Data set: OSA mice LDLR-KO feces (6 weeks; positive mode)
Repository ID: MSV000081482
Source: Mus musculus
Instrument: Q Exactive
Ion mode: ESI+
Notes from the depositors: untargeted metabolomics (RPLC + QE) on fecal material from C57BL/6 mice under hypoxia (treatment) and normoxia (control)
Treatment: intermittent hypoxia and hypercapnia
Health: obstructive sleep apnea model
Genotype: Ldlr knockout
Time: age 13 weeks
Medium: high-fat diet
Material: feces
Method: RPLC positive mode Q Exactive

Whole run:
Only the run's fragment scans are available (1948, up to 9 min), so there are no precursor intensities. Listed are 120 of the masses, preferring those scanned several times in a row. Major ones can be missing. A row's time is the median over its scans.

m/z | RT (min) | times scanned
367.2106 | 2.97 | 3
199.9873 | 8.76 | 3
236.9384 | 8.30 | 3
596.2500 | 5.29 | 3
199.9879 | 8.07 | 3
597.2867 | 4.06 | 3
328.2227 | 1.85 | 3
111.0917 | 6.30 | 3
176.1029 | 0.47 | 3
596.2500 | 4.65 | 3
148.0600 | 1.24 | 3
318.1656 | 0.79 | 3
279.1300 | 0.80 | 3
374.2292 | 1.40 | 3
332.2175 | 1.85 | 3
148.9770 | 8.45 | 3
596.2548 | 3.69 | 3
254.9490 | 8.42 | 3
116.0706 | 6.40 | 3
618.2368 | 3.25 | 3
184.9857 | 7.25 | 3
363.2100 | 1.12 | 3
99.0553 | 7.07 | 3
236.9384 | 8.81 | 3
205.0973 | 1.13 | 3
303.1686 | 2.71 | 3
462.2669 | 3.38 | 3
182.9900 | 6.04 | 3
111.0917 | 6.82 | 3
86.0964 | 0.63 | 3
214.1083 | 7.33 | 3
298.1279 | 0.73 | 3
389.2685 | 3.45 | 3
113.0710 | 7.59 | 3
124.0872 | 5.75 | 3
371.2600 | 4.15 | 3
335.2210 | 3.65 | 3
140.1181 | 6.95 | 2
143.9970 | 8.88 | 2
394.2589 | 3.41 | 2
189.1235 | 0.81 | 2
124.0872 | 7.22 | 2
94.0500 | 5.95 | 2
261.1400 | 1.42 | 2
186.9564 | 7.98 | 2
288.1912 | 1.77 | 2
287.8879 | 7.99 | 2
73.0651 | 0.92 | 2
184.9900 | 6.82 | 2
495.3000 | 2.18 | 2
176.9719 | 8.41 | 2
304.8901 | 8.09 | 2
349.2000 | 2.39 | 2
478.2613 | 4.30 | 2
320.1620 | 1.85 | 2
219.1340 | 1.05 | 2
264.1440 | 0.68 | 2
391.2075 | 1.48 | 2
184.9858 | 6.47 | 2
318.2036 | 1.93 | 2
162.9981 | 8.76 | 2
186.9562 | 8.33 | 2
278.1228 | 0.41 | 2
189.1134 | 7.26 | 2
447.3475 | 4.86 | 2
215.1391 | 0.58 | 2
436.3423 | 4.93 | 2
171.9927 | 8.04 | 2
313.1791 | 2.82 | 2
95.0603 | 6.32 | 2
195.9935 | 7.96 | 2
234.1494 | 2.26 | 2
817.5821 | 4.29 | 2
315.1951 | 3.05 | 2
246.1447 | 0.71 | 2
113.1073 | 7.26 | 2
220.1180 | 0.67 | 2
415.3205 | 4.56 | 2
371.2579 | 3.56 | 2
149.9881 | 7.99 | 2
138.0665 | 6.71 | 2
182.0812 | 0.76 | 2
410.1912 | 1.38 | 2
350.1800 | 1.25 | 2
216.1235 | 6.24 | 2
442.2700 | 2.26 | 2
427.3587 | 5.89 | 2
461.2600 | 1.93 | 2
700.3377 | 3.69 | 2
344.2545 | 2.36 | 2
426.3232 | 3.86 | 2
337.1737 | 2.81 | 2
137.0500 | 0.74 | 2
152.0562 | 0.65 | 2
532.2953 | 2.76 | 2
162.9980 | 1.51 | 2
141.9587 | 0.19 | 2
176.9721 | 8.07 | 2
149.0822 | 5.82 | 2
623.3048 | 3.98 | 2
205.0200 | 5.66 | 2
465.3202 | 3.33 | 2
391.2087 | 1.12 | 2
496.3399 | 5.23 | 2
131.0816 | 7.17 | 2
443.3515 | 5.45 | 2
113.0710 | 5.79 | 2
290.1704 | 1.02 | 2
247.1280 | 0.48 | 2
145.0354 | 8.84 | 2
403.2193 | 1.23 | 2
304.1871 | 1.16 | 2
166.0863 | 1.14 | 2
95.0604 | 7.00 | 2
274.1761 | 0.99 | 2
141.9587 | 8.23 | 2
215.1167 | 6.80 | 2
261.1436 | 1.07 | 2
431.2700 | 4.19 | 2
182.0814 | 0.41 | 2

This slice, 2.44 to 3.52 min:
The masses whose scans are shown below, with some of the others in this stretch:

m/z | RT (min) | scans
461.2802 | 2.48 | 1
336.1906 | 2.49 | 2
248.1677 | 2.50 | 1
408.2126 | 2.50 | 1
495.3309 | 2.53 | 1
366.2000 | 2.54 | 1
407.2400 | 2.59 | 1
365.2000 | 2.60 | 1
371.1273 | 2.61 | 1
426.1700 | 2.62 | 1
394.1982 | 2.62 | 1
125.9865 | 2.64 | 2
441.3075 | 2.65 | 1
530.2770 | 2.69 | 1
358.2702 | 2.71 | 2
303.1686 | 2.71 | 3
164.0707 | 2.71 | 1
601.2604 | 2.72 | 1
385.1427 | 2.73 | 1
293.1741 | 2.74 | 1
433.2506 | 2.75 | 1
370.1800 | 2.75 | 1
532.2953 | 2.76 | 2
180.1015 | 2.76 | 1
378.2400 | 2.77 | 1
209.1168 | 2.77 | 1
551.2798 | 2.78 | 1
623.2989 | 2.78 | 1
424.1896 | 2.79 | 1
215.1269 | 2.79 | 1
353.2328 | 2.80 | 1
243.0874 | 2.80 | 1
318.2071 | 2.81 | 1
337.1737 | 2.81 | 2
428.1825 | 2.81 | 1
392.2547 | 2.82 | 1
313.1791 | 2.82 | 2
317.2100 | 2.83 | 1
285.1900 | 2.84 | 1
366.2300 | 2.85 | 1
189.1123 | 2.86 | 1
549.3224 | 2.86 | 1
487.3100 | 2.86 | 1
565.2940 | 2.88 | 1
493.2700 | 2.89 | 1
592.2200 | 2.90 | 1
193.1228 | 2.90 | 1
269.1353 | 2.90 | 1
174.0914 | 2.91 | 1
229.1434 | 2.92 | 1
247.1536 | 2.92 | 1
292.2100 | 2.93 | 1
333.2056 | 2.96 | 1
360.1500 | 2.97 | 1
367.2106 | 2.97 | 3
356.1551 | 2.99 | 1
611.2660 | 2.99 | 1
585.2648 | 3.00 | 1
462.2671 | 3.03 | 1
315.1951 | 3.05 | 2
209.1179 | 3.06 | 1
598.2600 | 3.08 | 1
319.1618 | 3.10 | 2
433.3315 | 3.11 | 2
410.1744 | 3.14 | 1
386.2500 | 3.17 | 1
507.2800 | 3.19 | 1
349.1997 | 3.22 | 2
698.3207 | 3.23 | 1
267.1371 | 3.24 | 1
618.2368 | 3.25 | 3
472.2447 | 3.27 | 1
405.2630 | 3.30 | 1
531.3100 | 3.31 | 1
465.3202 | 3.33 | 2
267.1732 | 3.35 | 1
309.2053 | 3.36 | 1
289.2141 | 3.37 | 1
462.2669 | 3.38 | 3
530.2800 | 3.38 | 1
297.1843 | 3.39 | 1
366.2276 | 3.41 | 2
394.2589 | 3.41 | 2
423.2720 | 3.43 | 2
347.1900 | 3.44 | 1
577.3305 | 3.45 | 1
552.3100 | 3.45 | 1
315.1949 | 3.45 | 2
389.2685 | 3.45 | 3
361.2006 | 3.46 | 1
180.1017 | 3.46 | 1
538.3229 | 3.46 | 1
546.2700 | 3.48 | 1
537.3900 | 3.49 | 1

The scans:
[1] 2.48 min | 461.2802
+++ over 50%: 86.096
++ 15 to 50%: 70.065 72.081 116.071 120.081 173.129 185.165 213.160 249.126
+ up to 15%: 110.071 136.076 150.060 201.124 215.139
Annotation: Likely formula C21H40N4O5S ([M+H]+, ion C21H41N4O5S+).
Assigned peaks: 70.065: C4H8N+; 72.081: C4H10N+; 86.096: C5H12N+; 110.071: C5H8N3+; 116.071: C5H10NO2+; 120.081: C8H10N+; 136.076: C8H10NO+; 173.129: C8H17N2O2+; 185.165: C10H21N2O+; 201.124: C9H17N2O3+; 213.160: C11H21N2O2+; 215.139: C10H19N2O3+

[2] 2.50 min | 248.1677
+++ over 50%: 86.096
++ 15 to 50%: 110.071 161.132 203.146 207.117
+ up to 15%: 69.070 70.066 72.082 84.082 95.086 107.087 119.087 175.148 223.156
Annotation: Ranked ion formulas (unconfirmed): C12H26NO2S+ 0.64. If right, neutral C12H25NO2S, [M+H]+. If C12H26NO2S+: assigned ions: 203.146 C11H23OS+, 161.132 C12H17+, 107.087 C8H11+, 95.086 C7H11+, 86.096 C5H12N+, 84.082 C5H10N+, 72.082 C4H10N+, 70.066 C4H8N+, 69.070 C5H9+. Neutral losses: CH3NO to 203.146.

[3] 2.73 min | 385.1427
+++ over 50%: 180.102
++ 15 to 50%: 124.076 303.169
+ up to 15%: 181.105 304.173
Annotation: Ranked ion formulas (unconfirmed): C17H25N2O6S+ 0.22.

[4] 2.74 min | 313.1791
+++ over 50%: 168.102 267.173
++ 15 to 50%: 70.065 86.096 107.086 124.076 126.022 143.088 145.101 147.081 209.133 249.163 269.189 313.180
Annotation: Neutral losses: CO2 to 269.189, CH2O2 to 267.173, CH2O2 + H2O to 249.163. Small ions: 145.101 C11H13+, 107.086 C8H11+, 86.096 C5H12N+, 70.065 C4H8N+.

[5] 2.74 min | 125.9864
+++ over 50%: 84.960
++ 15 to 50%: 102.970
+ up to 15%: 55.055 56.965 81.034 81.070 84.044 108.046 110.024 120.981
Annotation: Likely calcium adduct ion: CaC3H4NO2+.

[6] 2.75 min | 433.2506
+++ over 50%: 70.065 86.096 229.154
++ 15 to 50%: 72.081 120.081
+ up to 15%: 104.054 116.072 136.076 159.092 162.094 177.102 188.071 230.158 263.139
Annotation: Ranked ion formulas (unconfirmed): C24H37N2O3S+ 0.14. Small ions: 159.092 C10H11N2+, 120.081 C8H10N+, 86.096 C5H12N+, 72.081 C4H10N+, 70.065 C4H8N+.

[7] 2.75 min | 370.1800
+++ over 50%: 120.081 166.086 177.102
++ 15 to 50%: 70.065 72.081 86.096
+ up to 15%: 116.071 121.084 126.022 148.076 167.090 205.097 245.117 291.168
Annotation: Ranked ion formulas (unconfirmed): C17H28N3O4S+ 0.12. Small ions: 120.081 C8H10N+, 116.071 C5H10NO2+, 86.096 C5H12N+, 72.081 C4H10N+, 70.065 C4H8N+.

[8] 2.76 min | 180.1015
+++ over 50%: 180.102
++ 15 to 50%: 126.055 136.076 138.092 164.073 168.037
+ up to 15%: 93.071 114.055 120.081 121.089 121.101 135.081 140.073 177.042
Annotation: The ion is C10H14NO2+.
Assigned peaks: 93.071: C7H9+ (C3H5NO2 lost); 114.055: C5H8NO2+ (C5H6 lost); 120.081: C8H10N+ (C2H4O2 lost); 121.089: C8H11N+•; 121.101: C9H13+ (CHNO2 lost); 126.055: C6H8NO2+ (C4H6 lost); 135.081: C9H11O+ (CH3NO lost); 136.076: C8H10NO+ (C2H4O lost); 138.092: C8H12NO+ (C2H2O lost); 180.102: C10H14NO2+ precursor

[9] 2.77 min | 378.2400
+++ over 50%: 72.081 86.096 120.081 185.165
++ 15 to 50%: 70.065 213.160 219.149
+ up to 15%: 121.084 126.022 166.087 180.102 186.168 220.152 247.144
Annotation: Likely formula C20H31N3O4 ([M+H]+, ion C20H32N3O4+). Class: Polypeptides.
Assigned peaks: 70.065: C4H8N+; 72.081: C4H10N+; 86.096: C5H12N+; 120.081: C8H10N+; 166.087: C9H12NO2+; 180.102: C10H14NO2+; 185.165: C10H21N2O+; 213.160: C11H21N2O2+; 219.149: C13H19N2O+; 247.144: C14H19N2O2+
Structure candidates for C20H31N3O4 [M+H]+, most likely first: Val-Leu-Phe, CC(C)CC(NC(=O)C(N)C(C)C)C(=O)NC(Cc1ccccc1)C(=O)O 0.19; Val-Ile-Phe, CCC(C)C(NC(=O)C(N)C(C)C)C(=O)NC(Cc1ccccc1)C(=O)O 0.08; other 0.73

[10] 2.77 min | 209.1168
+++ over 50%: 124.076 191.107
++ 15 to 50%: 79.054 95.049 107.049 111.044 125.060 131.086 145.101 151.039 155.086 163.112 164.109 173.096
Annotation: Neutral losses: H2O to 191.107, 2 H2O to 173.096, CH2O2 to 163.112, CH2O2 + H2O to 145.101. Small ions: 145.101 C11H13+, 131.086 C10H11+, 79.054 C6H7+.

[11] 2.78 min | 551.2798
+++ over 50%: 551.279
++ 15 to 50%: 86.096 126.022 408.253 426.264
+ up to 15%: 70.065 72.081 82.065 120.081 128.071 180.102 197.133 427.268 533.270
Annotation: Neutral losses: H2O to 533.270. Small ions: 120.081 C8H10N+, 86.096 C5H12N+, 82.065 C5H8N+, 72.081 C4H10N+, 70.065 C4H8N+.

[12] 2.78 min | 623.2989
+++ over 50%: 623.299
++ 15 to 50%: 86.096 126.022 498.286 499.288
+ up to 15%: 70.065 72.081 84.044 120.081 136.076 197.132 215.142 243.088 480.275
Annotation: Small ions: 120.081 C8H10N+, 86.096 C5H12N+, 84.044 C4H6NO+, 72.081 C4H10N+, 70.065 C4H8N+.

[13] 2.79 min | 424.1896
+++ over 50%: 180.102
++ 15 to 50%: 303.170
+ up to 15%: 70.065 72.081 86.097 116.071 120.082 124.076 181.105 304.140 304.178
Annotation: Small ions: 86.097 C5H12N+, 70.065 C4H8N+.

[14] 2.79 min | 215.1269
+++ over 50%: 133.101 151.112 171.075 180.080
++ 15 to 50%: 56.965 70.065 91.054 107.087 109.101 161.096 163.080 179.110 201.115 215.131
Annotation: Neutral losses: 3 H2O to 161.096, CH2O2 + H2O to 151.112. Small ions: 109.101 C8H13+, 70.065 C4H8N+.

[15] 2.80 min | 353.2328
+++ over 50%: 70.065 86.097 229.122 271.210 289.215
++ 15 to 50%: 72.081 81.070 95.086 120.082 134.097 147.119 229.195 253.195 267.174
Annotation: Neutral losses: CH2O2 + H2O to 289.215. Small ions: 134.097 C9H12N+, 95.086 C7H11+, 86.097 C5H12N+, 81.070 C6H9+, 72.081 C4H10N+, 70.065 C4H8N+.

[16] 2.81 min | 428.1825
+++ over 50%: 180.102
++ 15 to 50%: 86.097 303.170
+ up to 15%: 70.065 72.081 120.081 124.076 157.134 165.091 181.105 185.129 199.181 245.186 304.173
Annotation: Small ions: 120.081 C8H10N+, 86.097 C5H12N+.

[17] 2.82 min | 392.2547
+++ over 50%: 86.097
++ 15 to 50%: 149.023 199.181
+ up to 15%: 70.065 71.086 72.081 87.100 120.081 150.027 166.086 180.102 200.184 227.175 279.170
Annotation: [M+H]+ of C21H33N3O4; a weak lead is Leu-Leu-Phe, CC(C)CC(N)C(=O)NC(CC(C)C)C(=O)NC(Cc1ccccc1)C(=O)O or something close to it. Class: Polypeptides.
Assigned peaks: 86.097: C5H12N+; 120.081: C8H10N+; 149.023: C8H5O3+; 199.181: C11H23N2O+; 227.175: C12H23N2O2+
Structure candidates for C21H33N3O4 [M+H]+, most likely first: Leu-Leu-Phe, CC(C)CC(N)C(=O)NC(CC(C)C)C(=O)NC(Cc1ccccc1)C(=O)O 0.23; Leu-Ile-Phe, CCC(C)C(NC(=O)C(N)CC(C)C)C(=O)NC(Cc1ccccc1)C(=O)O 0.10; Ile-Leu-Phe, CCC(C)C(N)C(=O)NC(CC(C)C)C(=O)NC(Cc1ccccc1)C(=O)O 0.06; Ile-Ile-Phe, CCC(C)C(N)C(=O)NC(C(=O)NC(Cc1ccccc1)C(=O)O)C(C)CC 0.06; other 0.55

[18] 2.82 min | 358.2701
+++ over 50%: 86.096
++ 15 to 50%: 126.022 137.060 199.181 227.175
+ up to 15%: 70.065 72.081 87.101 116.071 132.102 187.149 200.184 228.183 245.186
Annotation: Likely formula C18H35N3O4 ([M+H]+, ion C18H36N3O4+).
Assigned peaks: 70.065: C4H8N+; 72.081: C4H10N+; 86.096: C5H12N+; 137.060: C8H9O2+; 199.181: C11H23N2O+; 227.175: C12H23N2O2+; 245.186: C12H25N2O3+
Structure candidates for C18H35N3O4 [M+H]+, most likely first: Leu-leu-leu, CC(C)CC(N)C(=O)NC(CC(C)C)C(=O)NC(CC(C)C)C(=O)O 0.15; Ile-Ile-Ile, CCC(C)C(N)C(=O)NC(C(=O)NC(C(=O)O)C(C)CC)C(C)CC 0.04; other 0.81

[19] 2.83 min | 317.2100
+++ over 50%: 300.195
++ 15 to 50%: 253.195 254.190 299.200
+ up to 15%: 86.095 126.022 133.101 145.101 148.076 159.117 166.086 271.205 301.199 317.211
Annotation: Neutral losses: H2O to 299.200, CH2O2 to 271.205, CH2O2 + H2O to 253.195. Small ions: 159.117 C12H15+, 145.101 C11H13+, 133.101 C10H13+, 86.095 C5H12N+.

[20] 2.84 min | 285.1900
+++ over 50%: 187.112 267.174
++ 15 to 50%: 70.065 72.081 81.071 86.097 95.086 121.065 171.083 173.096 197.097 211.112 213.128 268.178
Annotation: Likely calcium adduct ion: CaC18H29+.

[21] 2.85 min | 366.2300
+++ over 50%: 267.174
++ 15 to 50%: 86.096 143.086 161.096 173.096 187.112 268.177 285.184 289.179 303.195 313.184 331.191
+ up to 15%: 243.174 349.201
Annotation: Tentative composition C20H32NO5+. Another ion of the same compound would help confirm this.
Assigned peaks: 143.086: C11H11+; 161.096: C11H13O+; 173.096: C12H13O+; 187.112: C13H15O+; 243.174: C17H23O+; 267.174: C19H23O+; 285.184: C19H25O2+; 289.179: C18H25O3+ (C2H7NO2 lost); 303.195: C19H27O3+ (CH5NO2 lost); 331.191: C20H27O4+ (H2O + NH3 lost); 349.201: C20H29O5+ (NH3 lost)

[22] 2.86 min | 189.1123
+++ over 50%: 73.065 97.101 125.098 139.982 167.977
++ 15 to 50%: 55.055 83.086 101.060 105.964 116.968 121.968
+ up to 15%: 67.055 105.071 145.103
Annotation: Small ions: 97.101 C7H13+, 83.086 C6H11+, 67.055 C5H7+, 55.055 C4H7+.

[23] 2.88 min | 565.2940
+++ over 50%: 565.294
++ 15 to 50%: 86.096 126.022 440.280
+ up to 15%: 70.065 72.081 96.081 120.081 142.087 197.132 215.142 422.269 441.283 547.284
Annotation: Ranked ion formulas (unconfirmed): C29H45N2O7S+ 0.15. Neutral losses: H2O to 547.284. Small ions: 120.081 C8H10N+, 96.081 C6H10N+, 86.096 C5H12N+, 72.081 C4H10N+, 70.065 C4H8N+.

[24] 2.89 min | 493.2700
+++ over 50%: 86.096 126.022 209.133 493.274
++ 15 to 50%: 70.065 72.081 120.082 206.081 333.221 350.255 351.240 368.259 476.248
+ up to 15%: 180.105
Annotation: Small ions: 86.096 C5H12N+, 72.081 C4H10N+, 70.065 C4H8N+.

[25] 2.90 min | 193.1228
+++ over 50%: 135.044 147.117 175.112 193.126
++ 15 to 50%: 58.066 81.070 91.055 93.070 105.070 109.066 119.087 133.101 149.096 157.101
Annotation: Neutral losses: H2O to 175.112, 2 H2O to 157.101, CH2O2 to 147.117, C2H4O2 to 133.101. Small ions: 147.117 C11H15+, 133.101 C10H13+, 105.070 C8H9+, 93.070 C7H9+, 91.055 C7H7+, 81.070 C6H9+, 58.066 C3H8N+.

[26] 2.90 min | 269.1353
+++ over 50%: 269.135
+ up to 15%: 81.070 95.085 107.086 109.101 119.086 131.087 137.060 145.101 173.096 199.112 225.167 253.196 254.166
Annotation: Small ions: 145.101 C11H13+, 119.086 C9H11+, 109.101 C8H13+, 107.086 C8H11+, 95.085 C7H11+, 81.070 C6H9+.

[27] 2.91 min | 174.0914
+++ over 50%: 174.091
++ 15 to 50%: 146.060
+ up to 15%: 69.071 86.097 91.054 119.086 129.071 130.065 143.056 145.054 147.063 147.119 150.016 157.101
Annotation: Likely formula C11H11NO ([M+H]+, ion C11H12NO+).
Assigned peaks: 91.054: C7H7+ (C4H5NO lost); 119.086: C9H11+ (C2HNO lost); 130.065: C9H8N+ (C2H4O lost); 146.060: C9H8NO+ (C2H4 lost); 174.091: C11H12NO+ precursor

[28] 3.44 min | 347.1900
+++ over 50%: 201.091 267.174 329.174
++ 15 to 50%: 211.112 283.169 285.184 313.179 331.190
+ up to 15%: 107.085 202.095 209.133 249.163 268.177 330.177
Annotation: Small ions: 107.085 C8H11+.

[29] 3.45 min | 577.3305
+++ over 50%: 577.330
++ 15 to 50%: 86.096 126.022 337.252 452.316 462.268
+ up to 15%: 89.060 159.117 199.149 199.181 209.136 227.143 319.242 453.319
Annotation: Tentative composition C31H49N2O6S+. Class: Steroids and steroid derivatives.
Assigned peaks: 86.096: C5H12N+; 126.022: C2H8NO3S+; 159.117: C12H15+; 199.149: C15H19+; 199.181: C11H23N2O+; 209.136: C13H21S+; 227.143: C16H19O+; 452.316: C29H42NO3+; 577.330: C31H49N2O6S+ precursor

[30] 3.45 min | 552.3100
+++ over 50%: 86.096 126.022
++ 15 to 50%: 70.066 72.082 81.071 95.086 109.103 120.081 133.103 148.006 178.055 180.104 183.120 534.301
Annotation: Neutral losses: H2O to 534.301. Small ions: 120.081 C8H10N+, 95.086 C7H11+, 86.096 C5H12N+, 81.071 C6H9+, 72.082 C4H10N+, 70.066 C4H8N+.

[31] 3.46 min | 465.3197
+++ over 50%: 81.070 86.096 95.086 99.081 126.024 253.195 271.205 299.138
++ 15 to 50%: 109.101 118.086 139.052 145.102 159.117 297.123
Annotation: Small ions: 159.117 C12H15+, 145.102 C11H13+, 118.086 C5H12NO2+, 109.101 C8H13+, 95.086 C7H11+, 86.096 C5H12N+, 81.070 C6H9+.

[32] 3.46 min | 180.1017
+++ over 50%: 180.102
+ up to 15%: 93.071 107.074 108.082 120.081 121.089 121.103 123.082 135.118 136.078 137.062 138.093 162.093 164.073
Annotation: Likely formula C10H13NO2 ([M+H]+, ion C10H14NO2+). A better scan would help confirm this.
Assigned peaks: 93.071: C7H9+ (C3H5NO2 lost); 120.081: C8H10N+ (C2H4O2 lost); 121.089: C8H11N+•; 180.102: C10H14NO2+ precursor

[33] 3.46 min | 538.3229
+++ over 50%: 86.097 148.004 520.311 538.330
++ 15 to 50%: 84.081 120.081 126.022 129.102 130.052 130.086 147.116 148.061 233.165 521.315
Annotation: Neutral losses: H2O to 520.311. Small ions: 120.081 C8H10N+, 86.097 C5H12N+, 84.081 C5H10N+.

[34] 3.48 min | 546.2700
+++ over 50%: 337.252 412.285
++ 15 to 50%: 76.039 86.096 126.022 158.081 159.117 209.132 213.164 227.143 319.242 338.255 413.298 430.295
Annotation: [M+H]+ of C26H43NO9S; a weak lead is CC(CCC(=O)NCC(=O)O)C1CCC2C3C(O)CC4CC(OS(=O)(=O)O)CCC4(C)C3CC(O)C12C or something close to it. Class: Steroids and steroid derivatives.
Assigned peaks: 76.039: C2H6NO2+; 86.096: C5H12N+; 126.022: C2H8NO3S+; 158.081: C7H12NO3+; 159.117: C12H15+; 209.132: C16H17+; 213.164: C16H21+; 227.143: C16H19O+; 319.242: C24H31+; 337.252: C24H33O+; 412.285: C23H40O6+•; 430.295: C23H44NO4S+
Structure candidates for C26H43NO9S [M+H]+, most likely first: CC(CCC(=O)NCC(=O)O)C1CCC2C3C(O)CC4CC(OS(=O)(=O)O)CCC4(C)C3CC(O)C12C 0.20; CC(CCC(=O)NCC(=O)O)C1CCC2C3C(OS(=O)(=O)O)CC4CC(O)CCC4(C)C3CC(O)C12C 0.06; other 0.74

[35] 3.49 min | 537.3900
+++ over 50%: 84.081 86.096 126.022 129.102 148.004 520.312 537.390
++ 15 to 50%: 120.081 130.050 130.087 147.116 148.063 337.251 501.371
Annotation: Likely formula C30H52N2O6 ([M+H]+, ion C30H53N2O6+). A better scan would help confirm this.
Assigned peaks: 84.081: C5H10N+; 86.096: C5H12N+; 120.081: C8H10N+; 129.102: C6H13N2O+; 130.050: C5H8NO3+; 130.087: C6H12NO2+; 147.116: C11H15+; 148.063: C8H8N2O+•; 337.251: C19H33N2O3+; 501.371: C30H49N2O4+ (2 H2O lost); 537.390: C30H53N2O6+ precursor
Structure candidates for C30H52N2O6 [M+H]+, most likely first: Lys-CA, CC(CCC(=O)NC(CCCCN)C(=O)O)C1CCC2C3C(O)CC4CC(O)CCC4(C)C3CC(O)C12C 0.07; Lys-bMCA, CC(CCC(=O)NC(CCCCN)C(=O)O)C1CCC2C3C(O)C(O)C4CC(O)CCC4(C)C3CCC12C (in silico) 0.04; other 0.89

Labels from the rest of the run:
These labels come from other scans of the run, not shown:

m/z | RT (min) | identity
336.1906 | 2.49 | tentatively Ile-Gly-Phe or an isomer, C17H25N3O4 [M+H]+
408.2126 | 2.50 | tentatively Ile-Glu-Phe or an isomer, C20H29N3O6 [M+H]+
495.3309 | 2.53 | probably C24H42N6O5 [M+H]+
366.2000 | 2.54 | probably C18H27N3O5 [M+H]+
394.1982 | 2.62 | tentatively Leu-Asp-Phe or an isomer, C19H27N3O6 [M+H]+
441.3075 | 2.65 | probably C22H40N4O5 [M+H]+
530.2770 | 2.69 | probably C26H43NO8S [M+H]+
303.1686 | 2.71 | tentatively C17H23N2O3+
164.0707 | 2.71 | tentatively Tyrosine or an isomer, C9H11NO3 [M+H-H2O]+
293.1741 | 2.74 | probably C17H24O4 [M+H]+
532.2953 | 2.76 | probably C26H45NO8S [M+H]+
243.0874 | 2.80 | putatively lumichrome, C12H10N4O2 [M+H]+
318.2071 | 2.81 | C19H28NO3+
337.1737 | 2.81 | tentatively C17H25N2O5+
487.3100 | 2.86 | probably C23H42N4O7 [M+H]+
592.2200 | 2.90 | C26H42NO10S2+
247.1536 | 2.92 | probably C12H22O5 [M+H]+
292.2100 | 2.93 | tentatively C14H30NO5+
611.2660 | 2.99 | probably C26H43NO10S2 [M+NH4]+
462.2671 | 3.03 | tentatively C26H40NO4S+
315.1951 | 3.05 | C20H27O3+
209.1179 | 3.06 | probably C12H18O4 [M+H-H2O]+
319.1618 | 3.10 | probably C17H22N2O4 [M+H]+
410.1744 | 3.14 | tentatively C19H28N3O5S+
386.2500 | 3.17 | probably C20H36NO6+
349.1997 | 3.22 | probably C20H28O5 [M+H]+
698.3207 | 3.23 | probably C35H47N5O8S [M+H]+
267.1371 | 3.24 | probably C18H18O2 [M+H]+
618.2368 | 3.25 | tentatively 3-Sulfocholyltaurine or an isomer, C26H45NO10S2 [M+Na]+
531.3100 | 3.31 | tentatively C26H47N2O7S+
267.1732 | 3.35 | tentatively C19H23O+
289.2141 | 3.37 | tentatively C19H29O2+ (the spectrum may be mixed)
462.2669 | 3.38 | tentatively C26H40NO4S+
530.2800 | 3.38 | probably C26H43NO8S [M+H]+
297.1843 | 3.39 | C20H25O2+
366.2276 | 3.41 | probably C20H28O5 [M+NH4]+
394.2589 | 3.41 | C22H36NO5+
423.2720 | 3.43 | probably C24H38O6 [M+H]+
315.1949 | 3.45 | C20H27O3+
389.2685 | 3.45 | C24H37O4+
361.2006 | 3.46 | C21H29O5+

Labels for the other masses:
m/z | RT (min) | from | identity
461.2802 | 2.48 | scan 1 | probably C21H40N4O5S [M+H]+
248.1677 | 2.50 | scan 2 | unknown
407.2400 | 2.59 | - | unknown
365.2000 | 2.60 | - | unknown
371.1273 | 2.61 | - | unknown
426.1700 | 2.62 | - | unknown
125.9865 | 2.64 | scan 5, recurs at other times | probably a calcium adduct ion (perhaps background, or a peak's tail)
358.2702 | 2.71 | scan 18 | probably C18H35N3O4 [M+H]+
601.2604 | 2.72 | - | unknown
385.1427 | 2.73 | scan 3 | unknown
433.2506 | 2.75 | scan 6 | unknown
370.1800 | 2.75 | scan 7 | unknown
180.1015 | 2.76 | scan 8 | C10H14NO2+
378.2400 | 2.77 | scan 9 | probably C20H31N3O4 [M+H]+
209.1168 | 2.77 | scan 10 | unknown
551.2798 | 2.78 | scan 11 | unknown
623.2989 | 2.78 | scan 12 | unknown
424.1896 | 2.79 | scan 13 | unknown
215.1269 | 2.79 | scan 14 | unknown
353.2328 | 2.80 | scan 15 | unknown
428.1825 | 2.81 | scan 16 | unknown
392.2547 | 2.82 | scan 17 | tentatively Leu-Leu-Phe or an isomer, C21H33N3O4 [M+H]+
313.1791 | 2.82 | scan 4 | unknown
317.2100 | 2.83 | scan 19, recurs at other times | unknown (perhaps background, or a peak's tail)
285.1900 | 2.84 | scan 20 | probably a calcium adduct ion
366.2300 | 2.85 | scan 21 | tentatively C20H32NO5+
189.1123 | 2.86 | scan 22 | unknown
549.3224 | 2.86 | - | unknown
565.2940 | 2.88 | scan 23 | unknown
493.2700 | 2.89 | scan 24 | unknown
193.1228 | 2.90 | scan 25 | unknown
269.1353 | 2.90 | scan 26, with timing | probably [M+Na]+ of the molecule that gives 247.1536 (C12H22O5)
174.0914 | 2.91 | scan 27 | probably C11H11NO [M+H]+
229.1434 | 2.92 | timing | probably [M+H-H2O]+ of the molecule that gives 247.1536 (C12H22O5)
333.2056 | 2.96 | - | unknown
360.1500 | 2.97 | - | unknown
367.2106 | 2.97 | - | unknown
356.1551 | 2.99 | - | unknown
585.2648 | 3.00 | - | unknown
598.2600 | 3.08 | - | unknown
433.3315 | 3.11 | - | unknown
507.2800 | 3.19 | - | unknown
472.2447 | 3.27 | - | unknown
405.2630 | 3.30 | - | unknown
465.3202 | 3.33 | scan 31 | unknown
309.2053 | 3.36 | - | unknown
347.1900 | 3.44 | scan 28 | unknown
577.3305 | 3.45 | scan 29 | tentatively C31H49N2O6S+
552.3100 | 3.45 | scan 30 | unknown
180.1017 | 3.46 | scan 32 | probably C10H13NO2 [M+H]+
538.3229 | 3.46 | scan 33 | unknown
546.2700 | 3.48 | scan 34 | tentatively CC(CCC(=O)NCC(=O)O)C1CCC2C3C(O)CC4CC(OS(=O)(=O)O)CCC4(C)C3CC(O)C12C or an isomer, C26H43NO9S [M+H]+
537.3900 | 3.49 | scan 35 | probably C30H52N2O6 [M+H]+

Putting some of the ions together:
- At 2.92 min, 3 masses probably come from one molecule, C12H22O5: 247.1536 [M+H]+, 269.1353 [M+Na]+ and 229.1434 [M+H-H2O]+.